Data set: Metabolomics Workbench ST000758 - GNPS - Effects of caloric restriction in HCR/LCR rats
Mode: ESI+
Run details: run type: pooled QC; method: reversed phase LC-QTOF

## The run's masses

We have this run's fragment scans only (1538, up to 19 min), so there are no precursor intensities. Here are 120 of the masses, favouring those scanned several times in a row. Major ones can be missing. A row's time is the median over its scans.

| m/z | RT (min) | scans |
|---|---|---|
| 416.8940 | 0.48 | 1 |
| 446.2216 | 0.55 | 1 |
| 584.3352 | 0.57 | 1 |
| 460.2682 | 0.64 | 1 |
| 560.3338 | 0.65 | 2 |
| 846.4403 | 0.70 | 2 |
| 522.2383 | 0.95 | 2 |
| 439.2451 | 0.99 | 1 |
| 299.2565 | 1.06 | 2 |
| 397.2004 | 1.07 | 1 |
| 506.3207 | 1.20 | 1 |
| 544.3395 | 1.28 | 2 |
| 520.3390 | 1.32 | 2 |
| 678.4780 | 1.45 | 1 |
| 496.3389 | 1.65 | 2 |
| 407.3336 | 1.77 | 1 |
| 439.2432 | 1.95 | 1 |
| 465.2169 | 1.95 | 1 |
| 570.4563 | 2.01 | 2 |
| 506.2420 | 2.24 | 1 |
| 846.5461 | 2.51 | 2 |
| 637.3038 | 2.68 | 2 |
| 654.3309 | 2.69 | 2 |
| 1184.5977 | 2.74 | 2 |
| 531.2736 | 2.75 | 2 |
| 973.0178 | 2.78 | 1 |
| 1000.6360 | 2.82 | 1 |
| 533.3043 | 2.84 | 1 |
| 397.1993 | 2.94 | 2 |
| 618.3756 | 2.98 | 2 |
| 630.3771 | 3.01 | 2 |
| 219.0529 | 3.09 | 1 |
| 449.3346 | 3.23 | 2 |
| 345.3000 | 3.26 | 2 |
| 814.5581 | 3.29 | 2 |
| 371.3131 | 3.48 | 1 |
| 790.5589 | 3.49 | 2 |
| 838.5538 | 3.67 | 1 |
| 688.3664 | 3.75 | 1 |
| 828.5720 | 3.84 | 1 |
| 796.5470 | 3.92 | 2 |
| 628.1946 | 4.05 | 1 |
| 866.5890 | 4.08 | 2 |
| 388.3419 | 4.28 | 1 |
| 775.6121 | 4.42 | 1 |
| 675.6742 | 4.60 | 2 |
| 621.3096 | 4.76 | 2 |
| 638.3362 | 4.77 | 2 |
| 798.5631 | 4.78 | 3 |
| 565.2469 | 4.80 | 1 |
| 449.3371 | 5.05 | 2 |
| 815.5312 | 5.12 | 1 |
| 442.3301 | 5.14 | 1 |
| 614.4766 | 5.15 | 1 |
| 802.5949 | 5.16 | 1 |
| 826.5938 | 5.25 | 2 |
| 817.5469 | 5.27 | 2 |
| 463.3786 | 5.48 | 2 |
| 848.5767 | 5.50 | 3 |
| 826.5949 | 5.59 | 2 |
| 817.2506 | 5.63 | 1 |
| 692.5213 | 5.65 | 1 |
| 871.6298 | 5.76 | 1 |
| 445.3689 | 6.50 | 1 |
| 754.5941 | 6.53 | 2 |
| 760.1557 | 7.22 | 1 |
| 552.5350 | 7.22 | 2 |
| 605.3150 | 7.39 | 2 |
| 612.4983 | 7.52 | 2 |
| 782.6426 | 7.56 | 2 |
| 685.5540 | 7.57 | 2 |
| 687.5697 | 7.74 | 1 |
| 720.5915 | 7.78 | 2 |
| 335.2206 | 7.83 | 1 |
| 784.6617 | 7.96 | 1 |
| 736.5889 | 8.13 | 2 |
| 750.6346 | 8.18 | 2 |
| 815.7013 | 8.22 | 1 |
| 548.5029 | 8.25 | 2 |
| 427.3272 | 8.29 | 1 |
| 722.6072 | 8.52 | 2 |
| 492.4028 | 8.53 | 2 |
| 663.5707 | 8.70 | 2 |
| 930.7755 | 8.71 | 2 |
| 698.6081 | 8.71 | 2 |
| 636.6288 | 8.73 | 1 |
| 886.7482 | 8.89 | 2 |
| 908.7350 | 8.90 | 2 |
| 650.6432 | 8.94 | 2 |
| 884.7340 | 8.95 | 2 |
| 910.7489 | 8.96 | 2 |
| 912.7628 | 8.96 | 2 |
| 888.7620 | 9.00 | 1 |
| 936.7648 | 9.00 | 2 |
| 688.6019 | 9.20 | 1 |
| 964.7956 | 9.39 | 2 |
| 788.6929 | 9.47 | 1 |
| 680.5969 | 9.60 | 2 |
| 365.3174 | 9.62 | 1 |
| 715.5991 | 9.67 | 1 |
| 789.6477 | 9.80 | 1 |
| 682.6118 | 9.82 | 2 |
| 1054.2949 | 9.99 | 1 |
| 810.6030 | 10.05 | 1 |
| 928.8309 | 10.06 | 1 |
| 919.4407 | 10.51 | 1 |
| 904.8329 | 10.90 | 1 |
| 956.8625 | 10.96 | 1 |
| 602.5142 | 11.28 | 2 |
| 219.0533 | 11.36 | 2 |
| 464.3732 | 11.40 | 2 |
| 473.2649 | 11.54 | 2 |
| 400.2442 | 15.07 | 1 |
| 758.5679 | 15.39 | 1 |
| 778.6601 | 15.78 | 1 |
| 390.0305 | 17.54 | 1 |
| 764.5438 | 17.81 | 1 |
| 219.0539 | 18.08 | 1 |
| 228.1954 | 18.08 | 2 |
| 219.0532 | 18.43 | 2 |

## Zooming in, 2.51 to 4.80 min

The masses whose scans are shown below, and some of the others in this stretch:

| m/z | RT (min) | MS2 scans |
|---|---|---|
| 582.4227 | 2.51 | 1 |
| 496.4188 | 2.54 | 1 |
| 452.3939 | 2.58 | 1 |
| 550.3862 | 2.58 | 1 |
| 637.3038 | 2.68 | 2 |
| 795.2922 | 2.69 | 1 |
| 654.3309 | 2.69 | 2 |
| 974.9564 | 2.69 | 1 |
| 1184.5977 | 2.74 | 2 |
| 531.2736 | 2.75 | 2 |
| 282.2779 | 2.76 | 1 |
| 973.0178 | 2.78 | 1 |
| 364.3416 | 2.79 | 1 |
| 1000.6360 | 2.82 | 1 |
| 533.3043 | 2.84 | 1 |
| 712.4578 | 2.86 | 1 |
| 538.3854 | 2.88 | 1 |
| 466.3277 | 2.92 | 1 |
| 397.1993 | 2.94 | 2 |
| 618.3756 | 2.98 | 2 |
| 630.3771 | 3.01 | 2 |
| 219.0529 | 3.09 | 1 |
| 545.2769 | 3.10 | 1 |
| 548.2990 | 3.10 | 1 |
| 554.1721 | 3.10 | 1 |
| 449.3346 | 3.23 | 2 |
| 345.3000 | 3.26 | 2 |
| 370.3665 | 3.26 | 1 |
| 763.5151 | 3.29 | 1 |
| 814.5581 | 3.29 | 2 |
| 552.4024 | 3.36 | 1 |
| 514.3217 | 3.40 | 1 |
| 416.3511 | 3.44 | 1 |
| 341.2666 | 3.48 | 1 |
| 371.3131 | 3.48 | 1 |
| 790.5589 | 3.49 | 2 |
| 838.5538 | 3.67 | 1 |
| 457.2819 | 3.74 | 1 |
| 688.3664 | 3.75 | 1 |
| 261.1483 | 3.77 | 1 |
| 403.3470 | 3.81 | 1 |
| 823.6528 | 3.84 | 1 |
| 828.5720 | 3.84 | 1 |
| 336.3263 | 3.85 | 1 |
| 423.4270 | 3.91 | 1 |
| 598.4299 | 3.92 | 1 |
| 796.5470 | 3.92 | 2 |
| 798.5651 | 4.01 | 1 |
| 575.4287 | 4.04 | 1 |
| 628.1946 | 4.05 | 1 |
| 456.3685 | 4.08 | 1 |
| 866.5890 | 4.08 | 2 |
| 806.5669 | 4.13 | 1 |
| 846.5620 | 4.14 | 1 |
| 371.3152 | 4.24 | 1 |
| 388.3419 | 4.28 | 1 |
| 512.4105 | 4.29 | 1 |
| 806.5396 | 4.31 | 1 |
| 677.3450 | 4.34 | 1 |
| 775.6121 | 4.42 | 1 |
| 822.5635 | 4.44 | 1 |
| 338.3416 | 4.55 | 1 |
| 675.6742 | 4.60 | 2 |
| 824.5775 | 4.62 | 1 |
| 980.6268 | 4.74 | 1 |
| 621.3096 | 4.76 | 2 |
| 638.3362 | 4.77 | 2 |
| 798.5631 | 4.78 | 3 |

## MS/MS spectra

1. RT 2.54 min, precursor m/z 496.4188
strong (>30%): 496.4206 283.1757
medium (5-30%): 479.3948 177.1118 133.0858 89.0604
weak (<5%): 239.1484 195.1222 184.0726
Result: Likely formula C26H54O7 ([M+NH4]+, ion C26H58NO7+). Confidence 0.99. Likely class: Organooxygen compounds.
Peak formulas, by exact mass:
  239.1484: C10H23O6+
  283.1757: C12H27O7+
  479.3948: C26H55O7+
  496.4206: C26H58NO7+ (precursor)

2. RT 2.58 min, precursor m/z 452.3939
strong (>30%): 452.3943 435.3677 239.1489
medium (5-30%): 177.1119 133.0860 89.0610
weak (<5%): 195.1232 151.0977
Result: Likely formula C24H50O6 ([M+NH4]+, ion C24H54NO6+). Confidence 0.98.
Peak formulas, by exact mass:
  239.1489: C10H23O6+
  435.3677: C24H51O6+
  452.3943: C24H54NO6+ (precursor)
Candidates for C24H50O6 [M+NH4]+, with the chance of each:
  CCCCCCCCCCCCCCOCCOCCOCCOCCOCCO, p=43%
  CCCCCCCCCCCCC(C)OCCOCCOCCOCCOCCO (in silico), p=5%
  other, p=52%

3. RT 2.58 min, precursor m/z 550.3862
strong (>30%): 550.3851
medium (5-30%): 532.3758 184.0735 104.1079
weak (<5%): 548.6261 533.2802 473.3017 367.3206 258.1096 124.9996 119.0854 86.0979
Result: Lipid: LPC 20:1 (C28H56NO7P, [M+H]+).
Peak formulas, by exact mass:
  104.1079: C5H14NO+
  124.9996: C2H6O4P+
  184.0735: C5H15NO4P+
  367.3206: C23H43O3+
  532.3758: C28H55NO6P+
  550.3851: C28H57NO7P+ (precursor)

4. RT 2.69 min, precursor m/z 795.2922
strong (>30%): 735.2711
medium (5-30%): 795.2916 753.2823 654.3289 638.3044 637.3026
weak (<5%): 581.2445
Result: Neutral losses: C2H2O to 753.2823, C2H4O2 to 735.2711.

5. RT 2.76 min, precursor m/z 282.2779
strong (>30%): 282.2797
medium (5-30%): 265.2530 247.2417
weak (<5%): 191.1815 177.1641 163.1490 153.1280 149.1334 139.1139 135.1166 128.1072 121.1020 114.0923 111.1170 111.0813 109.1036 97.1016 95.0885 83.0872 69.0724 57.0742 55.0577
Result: Likely formula C18H35NO ([M+H]+, ion C18H36NO+). Confidence 0.90. Likely class: Fatty Acyls.
Peak formulas, by exact mass:
  97.1016: C7H13+
  111.0813: C7H11O+
  111.1170: C8H15+
  114.0923: C6H12NO+
  121.1020: C9H13+
  128.1072: C7H14NO+
  135.1166: C10H15+
  149.1334: C11H17+
  153.1280: C10H17O+
  247.2417: C18H31+
  265.2530: C18H33O+
  282.2797: C18H36NO+ (precursor)

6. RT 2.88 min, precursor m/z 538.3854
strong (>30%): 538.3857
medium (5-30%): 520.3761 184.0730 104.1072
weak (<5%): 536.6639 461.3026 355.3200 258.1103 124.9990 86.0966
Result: LPC 19:0, C27H56NO7P, [M+H]+; lysophosphatidylcholine by its class-specific fragments. Branching and the place of the chain on the backbone are not determined.
Peak formulas, by exact mass:
  104.1072: C5H14NO+
  124.9990: C2H6O4P+
  184.0730: C5H15NO4P+
  355.3200: C22H43O3+
  520.3761: C27H55NO6P+
  538.3857: C27H57NO7P+ (precursor)

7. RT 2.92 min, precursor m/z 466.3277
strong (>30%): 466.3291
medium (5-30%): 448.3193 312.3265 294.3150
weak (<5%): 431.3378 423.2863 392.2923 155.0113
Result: Likely formula C23H48NO6P ([M+H]+, ion C23H49NO6P+). Confidence 0.98. Likely class: Glycerophospholipids.
Peak formulas, by exact mass:
  155.0113: C3H8O5P+
  294.3150: C20H40N+
  312.3265: C20H42NO+
  392.2923: C20H43NO4P+
  423.2863: C21H44O6P+
  448.3193: C23H47NO5P+
  466.3291: C23H49NO6P+ (precursor)

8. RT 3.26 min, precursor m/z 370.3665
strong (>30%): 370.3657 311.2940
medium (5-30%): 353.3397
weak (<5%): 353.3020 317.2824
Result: Composition C23H48NO2+; not identified further. Confidence 1.00.
Peak formulas, by exact mass:
  311.2940: C20H39O2+
  353.3397: C23H45O2+
  370.3657: C23H48NO2+ (precursor)

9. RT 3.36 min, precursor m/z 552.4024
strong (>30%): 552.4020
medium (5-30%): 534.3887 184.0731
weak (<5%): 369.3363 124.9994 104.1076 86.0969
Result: lysophosphatidylcholine; LPC 20:0; C28H58NO7P; [M+H]+. The spectrum gives chain length, not branching or attachment site.
Peak formulas, by exact mass:
  104.1076: C5H14NO+
  184.0731: C5H15NO4P+
  369.3363: C23H45O3+
  552.4020: C28H59NO7P+ (precursor)

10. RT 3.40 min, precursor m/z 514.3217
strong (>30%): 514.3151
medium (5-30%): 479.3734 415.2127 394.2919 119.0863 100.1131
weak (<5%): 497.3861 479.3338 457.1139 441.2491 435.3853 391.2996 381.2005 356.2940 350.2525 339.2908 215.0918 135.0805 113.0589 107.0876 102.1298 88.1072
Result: Fragments with one fitting formula: 119.0863 C9H11+, 100.1131 C6H14N+.

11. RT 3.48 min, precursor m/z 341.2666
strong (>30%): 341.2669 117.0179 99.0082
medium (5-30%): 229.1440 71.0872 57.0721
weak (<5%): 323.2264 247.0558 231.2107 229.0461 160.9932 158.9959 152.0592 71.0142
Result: Neutral formula C20H36O4 ([M+H]+); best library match 2-Butenedioic acid (2Z)-, dioctyl ester, SMILES C(C)CCCCCCOC(=O)C=CC(=O)OCCCCCCCC. Regioisomers cannot be ruled out by MS2. Compound class: Lipids and lipid-like molecules > Fatty Acyls.
Peak formulas, by exact mass:
  99.0082: C4H3O3+
  117.0179: C4H5O4+
  229.1440: C12H21O4+ from *OC(=O)C=CC(=O)OCCCCCCCC
  341.2669: C20H37O4+ (precursor)

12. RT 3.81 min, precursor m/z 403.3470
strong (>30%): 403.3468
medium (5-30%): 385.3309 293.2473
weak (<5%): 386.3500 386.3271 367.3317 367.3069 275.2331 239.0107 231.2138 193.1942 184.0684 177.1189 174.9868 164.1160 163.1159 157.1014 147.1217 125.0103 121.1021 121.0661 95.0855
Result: Fragments with one fitting formula: 157.1014 C12H13+, 121.1021 C9H13+, 95.0855 C7H11+.

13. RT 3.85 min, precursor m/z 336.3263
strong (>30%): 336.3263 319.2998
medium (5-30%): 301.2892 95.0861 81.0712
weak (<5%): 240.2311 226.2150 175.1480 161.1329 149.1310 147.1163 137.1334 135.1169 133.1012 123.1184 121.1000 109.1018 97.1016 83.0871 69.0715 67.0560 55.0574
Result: Composition C22H42NO+; not identified further. Confidence 0.99.
Peak formulas, by exact mass:
  95.0861: C7H11+
  97.1016: C7H13+
  109.1018: C8H13+
  133.1012: C10H13+
  135.1169: C10H15+
  161.1329: C12H17+
  301.2892: C22H37+
  319.2998: C22H39O+
  336.3263: C22H42NO+ (precursor)

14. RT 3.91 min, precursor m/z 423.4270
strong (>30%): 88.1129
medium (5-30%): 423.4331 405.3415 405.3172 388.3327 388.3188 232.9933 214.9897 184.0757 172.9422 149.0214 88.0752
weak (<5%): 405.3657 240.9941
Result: Fragments with one fitting formula: 88.1129 C5H14N+, 88.0752 C4H10NO+.

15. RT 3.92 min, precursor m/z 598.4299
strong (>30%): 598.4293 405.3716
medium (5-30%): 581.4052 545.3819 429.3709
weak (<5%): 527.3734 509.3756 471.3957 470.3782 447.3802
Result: Likely formula C33H56O8 ([M+NH4]+, ion C33H60NO8+). Confidence 0.95.
Peak formulas, by exact mass:
  405.3716: C27H49O2+
  429.3709: C29H49O2+
  545.3819: C33H53O6+
  581.4052: C33H57O8+
  598.4293: C33H60NO8+ (precursor)
Candidates for C33H56O8 [M+NH4]+, with the chance of each:
  CCCCCCCCCCCCCCCCCCCCCc1cc(O)cc(OC2OC(C(=O)O)C(O)C(O)C2O)c1 (in silico), p=21%
  other, p=79%

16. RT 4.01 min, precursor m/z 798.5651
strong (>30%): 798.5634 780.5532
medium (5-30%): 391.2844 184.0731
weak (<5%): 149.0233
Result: Likely formula C44H80NO9P ([M+H]+, ion C44H81NO9P+). Confidence 0.91.
Peak formulas, by exact mass:
  184.0731: C5H15NO4P+
  391.2844: C24H39O4+
  780.5532: C44H79NO8P+
  798.5634: C44H81NO9P+ (precursor)

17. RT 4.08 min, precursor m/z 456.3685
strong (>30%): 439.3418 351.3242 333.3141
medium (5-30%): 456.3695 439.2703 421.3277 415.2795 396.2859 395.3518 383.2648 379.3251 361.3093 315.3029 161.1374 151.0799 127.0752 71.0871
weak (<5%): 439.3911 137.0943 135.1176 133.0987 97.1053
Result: Likely formula C26H46O5 ([M+NH4]+, ion C26H50NO5+). Confidence 0.96.
Peak formulas, by exact mass:
  127.0752: C7H11O2+
  135.1176: C10H15+
  315.3029: C23H39+
  333.3141: C23H41O+
  351.3242: C23H43O2+
  361.3093: C24H41O2+
  395.3518: C25H47O3+
  396.2859: C23H40O5+•
  439.3418: C26H47O5+
  456.3695: C26H50NO5+ (precursor)
Candidates for C26H46O5 [M+NH4]+, with the chance of each:
  CCCCCCCCCCCCCCCCCC=C1CC(CO)(COC(C)=O)OC1=O, p=46%
  other, p=54%

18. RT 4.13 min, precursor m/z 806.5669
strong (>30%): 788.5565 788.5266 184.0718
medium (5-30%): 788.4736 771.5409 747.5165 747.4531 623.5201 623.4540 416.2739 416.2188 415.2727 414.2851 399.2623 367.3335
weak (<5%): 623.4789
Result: Lipid: PC 38:6 (C46H80NO8P, [M+H]+).
Peak formulas, by exact mass:
  415.2727: C25H37NO4+•
  416.2188: C20H35NO6P+
  747.5165: C43H74NO7P+•
  788.5565: C46H79NO7P+

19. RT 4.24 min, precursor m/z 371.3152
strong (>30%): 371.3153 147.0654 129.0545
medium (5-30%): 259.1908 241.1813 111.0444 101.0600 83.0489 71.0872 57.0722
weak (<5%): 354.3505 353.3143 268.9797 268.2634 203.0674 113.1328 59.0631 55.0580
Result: Putatively Di(2-ethylhexyl) adipate (C22H42O4, [M+H]+): CCCCC(CC)COC(=O)CCCCC(=O)OCC(CC)CCCC A positional isomer or stereoisomer could give the same spectrum.
Peak formulas, by exact mass:
  83.0489: C5H7O+
  101.0600: C5H9O2+
  111.0444: C6H7O2+
  129.0545: C6H9O3+
  147.0654: C6H11O4+
  241.1813: C14H25O3+ from *C(=O)CCCCC(=O)OCC(CC)CCCC
  259.1908: C14H27O4+ from *OC(=O)CCCCC(=O)OCC(CC)CCCC
  371.3153: C22H43O4+ (precursor)

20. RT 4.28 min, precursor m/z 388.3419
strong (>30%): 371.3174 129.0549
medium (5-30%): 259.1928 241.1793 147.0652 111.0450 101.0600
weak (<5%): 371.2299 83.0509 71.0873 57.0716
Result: Elutes with scan 19, and together they fit one molecule, C22H42O4, as [M+H]+ there and [M+NH4]+ here. The ion is then C22H46NO4+.
Peak formulas, by exact mass:
  101.0600: C5H9O2+
  111.0450: C6H7O2+
  129.0549: C6H9O3+
  147.0652: C6H11O4+
  371.3174: C22H43O4+

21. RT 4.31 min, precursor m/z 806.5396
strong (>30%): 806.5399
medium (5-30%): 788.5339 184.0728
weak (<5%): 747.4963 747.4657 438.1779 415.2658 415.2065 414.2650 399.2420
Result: Neutral losses: H2O to 788.5339, C3H9N to 747.4657.

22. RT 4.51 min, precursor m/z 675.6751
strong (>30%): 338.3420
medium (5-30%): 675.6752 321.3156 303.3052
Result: Composition C44H87N2O2+; not identified further. Confidence 0.98. Likely class: Fatty Acyls.
Peak formulas, by exact mass:
  303.3052: C22H39+
  321.3156: C22H41O+
  338.3420: C22H44NO+
  675.6752: C44H87N2O2+ (precursor)

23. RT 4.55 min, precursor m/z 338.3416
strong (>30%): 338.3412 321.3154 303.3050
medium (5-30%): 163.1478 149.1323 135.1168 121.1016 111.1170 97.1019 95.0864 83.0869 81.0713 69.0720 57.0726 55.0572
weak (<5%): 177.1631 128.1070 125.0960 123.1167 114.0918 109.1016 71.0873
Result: Composition C22H44NO+; not identified further. Confidence 1.00. Likely class: Fatty Acyls.
Peak formulas, by exact mass:
  95.0864: C7H11+
  97.1019: C7H13+
  109.1016: C8H13+
  111.1170: C8H15+
  114.0918: C6H12NO+
  121.1016: C9H13+
  123.1167: C9H15+
  125.0960: C8H13O+
  128.1070: C7H14NO+
  135.1168: C10H15+
  149.1323: C11H17+
  163.1478: C12H19+
  177.1631: C13H21+
  303.3050: C22H39+
  321.3154: C22H41O+
  338.3412: C22H44NO+ (precursor)

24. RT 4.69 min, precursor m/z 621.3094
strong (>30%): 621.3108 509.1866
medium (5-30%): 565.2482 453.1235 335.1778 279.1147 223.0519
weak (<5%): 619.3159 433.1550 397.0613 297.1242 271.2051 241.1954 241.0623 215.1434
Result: Likely formula C33H50O7P2 ([M+H]+, ion C33H51O7P2+). Confidence 0.94.
Peak formulas, by exact mass:
  215.1434: C15H19O+
  223.0519: C11H12O3P+
  271.2051: C19H27O+
  279.1147: C15H20O3P+
  397.0613: C17H19O7P2+
  433.1550: C19H31O7P2+
  453.1235: C21H27O7P2+
  509.1866: C25H35O7P2+
  565.2482: C29H43O7P2+
  621.3108: C33H51O7P2+ (precursor)

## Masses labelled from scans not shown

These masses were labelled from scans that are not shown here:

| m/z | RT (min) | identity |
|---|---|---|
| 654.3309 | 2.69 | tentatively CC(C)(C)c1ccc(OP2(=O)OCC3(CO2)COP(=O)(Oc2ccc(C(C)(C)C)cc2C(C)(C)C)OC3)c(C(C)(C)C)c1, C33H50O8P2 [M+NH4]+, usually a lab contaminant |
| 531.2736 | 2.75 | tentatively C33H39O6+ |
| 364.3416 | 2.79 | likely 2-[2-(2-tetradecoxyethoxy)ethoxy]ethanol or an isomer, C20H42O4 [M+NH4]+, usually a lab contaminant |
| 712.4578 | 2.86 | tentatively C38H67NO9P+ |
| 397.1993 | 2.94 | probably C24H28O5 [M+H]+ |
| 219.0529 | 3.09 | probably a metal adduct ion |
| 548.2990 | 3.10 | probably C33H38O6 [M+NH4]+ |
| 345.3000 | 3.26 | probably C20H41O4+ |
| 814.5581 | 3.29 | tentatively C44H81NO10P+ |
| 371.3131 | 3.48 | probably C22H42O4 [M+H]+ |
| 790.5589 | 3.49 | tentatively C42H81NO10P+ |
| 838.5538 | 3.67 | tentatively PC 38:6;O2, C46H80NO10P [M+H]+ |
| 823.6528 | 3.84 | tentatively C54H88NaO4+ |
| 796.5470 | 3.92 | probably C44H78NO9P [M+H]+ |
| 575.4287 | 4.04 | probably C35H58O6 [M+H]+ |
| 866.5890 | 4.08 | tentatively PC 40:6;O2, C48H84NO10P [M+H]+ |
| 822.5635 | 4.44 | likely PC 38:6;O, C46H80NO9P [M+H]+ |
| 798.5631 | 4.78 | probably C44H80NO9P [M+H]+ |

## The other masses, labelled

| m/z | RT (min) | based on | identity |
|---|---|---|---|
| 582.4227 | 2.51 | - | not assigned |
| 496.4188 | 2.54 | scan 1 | probably C26H54O7 [M+NH4]+ |
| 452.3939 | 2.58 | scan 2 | probably C24H50O6 [M+NH4]+ |
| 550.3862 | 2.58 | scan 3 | LPC 20:1, C28H56NO7P [M+H]+ |
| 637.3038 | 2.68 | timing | probably [M+H]+ of the molecule that gives 654.3309 (C33H50O8P2), usually a lab contaminant |
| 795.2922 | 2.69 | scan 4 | not assigned |
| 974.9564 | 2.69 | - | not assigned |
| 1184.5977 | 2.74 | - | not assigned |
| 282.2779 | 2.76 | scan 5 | probably C18H35NO [M+H]+ |
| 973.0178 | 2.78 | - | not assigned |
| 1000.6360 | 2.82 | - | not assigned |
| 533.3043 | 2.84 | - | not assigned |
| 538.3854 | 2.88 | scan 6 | LPC 19:0, C27H56NO7P [M+H]+ |
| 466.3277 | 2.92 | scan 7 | probably C23H48NO6P [M+H]+ |
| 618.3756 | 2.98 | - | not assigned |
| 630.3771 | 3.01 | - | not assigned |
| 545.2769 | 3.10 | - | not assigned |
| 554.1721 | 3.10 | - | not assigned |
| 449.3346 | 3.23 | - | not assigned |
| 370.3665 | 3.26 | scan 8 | C23H48NO2+ |
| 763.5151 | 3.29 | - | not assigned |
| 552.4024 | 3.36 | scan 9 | LPC 20:0, C28H58NO7P [M+H]+ |
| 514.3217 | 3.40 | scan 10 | not assigned |
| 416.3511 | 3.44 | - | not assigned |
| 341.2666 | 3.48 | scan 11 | putatively 2-Butenedioic acid (2Z)-, dioctyl ester, C20H36O4 [M+H]+, usually a lab contaminant |
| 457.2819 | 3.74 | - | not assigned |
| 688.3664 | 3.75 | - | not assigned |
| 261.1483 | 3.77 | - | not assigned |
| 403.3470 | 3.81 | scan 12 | not assigned |
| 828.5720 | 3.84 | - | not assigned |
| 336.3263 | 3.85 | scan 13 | C22H42NO+ |
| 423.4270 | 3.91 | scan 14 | not assigned |
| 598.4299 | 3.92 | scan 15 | probably C33H56O8 [M+NH4]+ |
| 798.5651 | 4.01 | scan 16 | probably C44H80NO9P [M+H]+ |
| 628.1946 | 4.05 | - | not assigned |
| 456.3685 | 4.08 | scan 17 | probably C26H46O5 [M+NH4]+ |
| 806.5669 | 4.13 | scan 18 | PC 38:6, C46H80NO8P [M+H]+ |
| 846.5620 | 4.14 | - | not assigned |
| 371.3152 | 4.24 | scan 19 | putatively Di(2-ethylhexyl) adipate, C22H42O4 [M+H]+, usually a lab contaminant |
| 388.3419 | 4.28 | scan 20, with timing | probably [M+NH4]+ of the molecule that gives 371.3152 (putatively Di(2-ethylhexyl) adipate), usually a lab contaminant |
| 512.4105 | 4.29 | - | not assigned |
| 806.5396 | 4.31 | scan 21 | not assigned |
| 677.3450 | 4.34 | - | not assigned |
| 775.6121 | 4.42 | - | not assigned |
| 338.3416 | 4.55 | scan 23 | C22H44NO+ |
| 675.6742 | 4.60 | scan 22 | C44H87N2O2+ |
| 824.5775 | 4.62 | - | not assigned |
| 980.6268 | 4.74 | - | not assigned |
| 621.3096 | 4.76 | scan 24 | probably C33H50O7P2 [M+H]+ |
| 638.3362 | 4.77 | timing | probably [M+NH4]+ of the molecule that gives 621.3096 (C33H50O7P2) |

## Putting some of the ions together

- At 2.69 min, 2 masses probably come from one molecule, tentatively CC(C)(C)c1ccc(OP2(=O)OCC3(CO2)COP(=O)(Oc2ccc(C(C)(C)C)cc2C(C)(C)C)OC3)c(C(C)(C)C)c1 (C33H50O8P2), usually a lab contaminant: 654.3309 [M+NH4]+ and 637.3038 [M+H]+.
- At 4.24 min, 2 masses probably come from one molecule, putatively Di(2-ethylhexyl) adipate (C22H42O4), usually a lab contaminant: 371.3152 [M+H]+ and 388.3419 [M+NH4]+.
- At 4.76 min, 2 masses probably come from one molecule, C33H50O7P2: 621.3096 [M+H]+ and 638.3362 [M+NH4]+.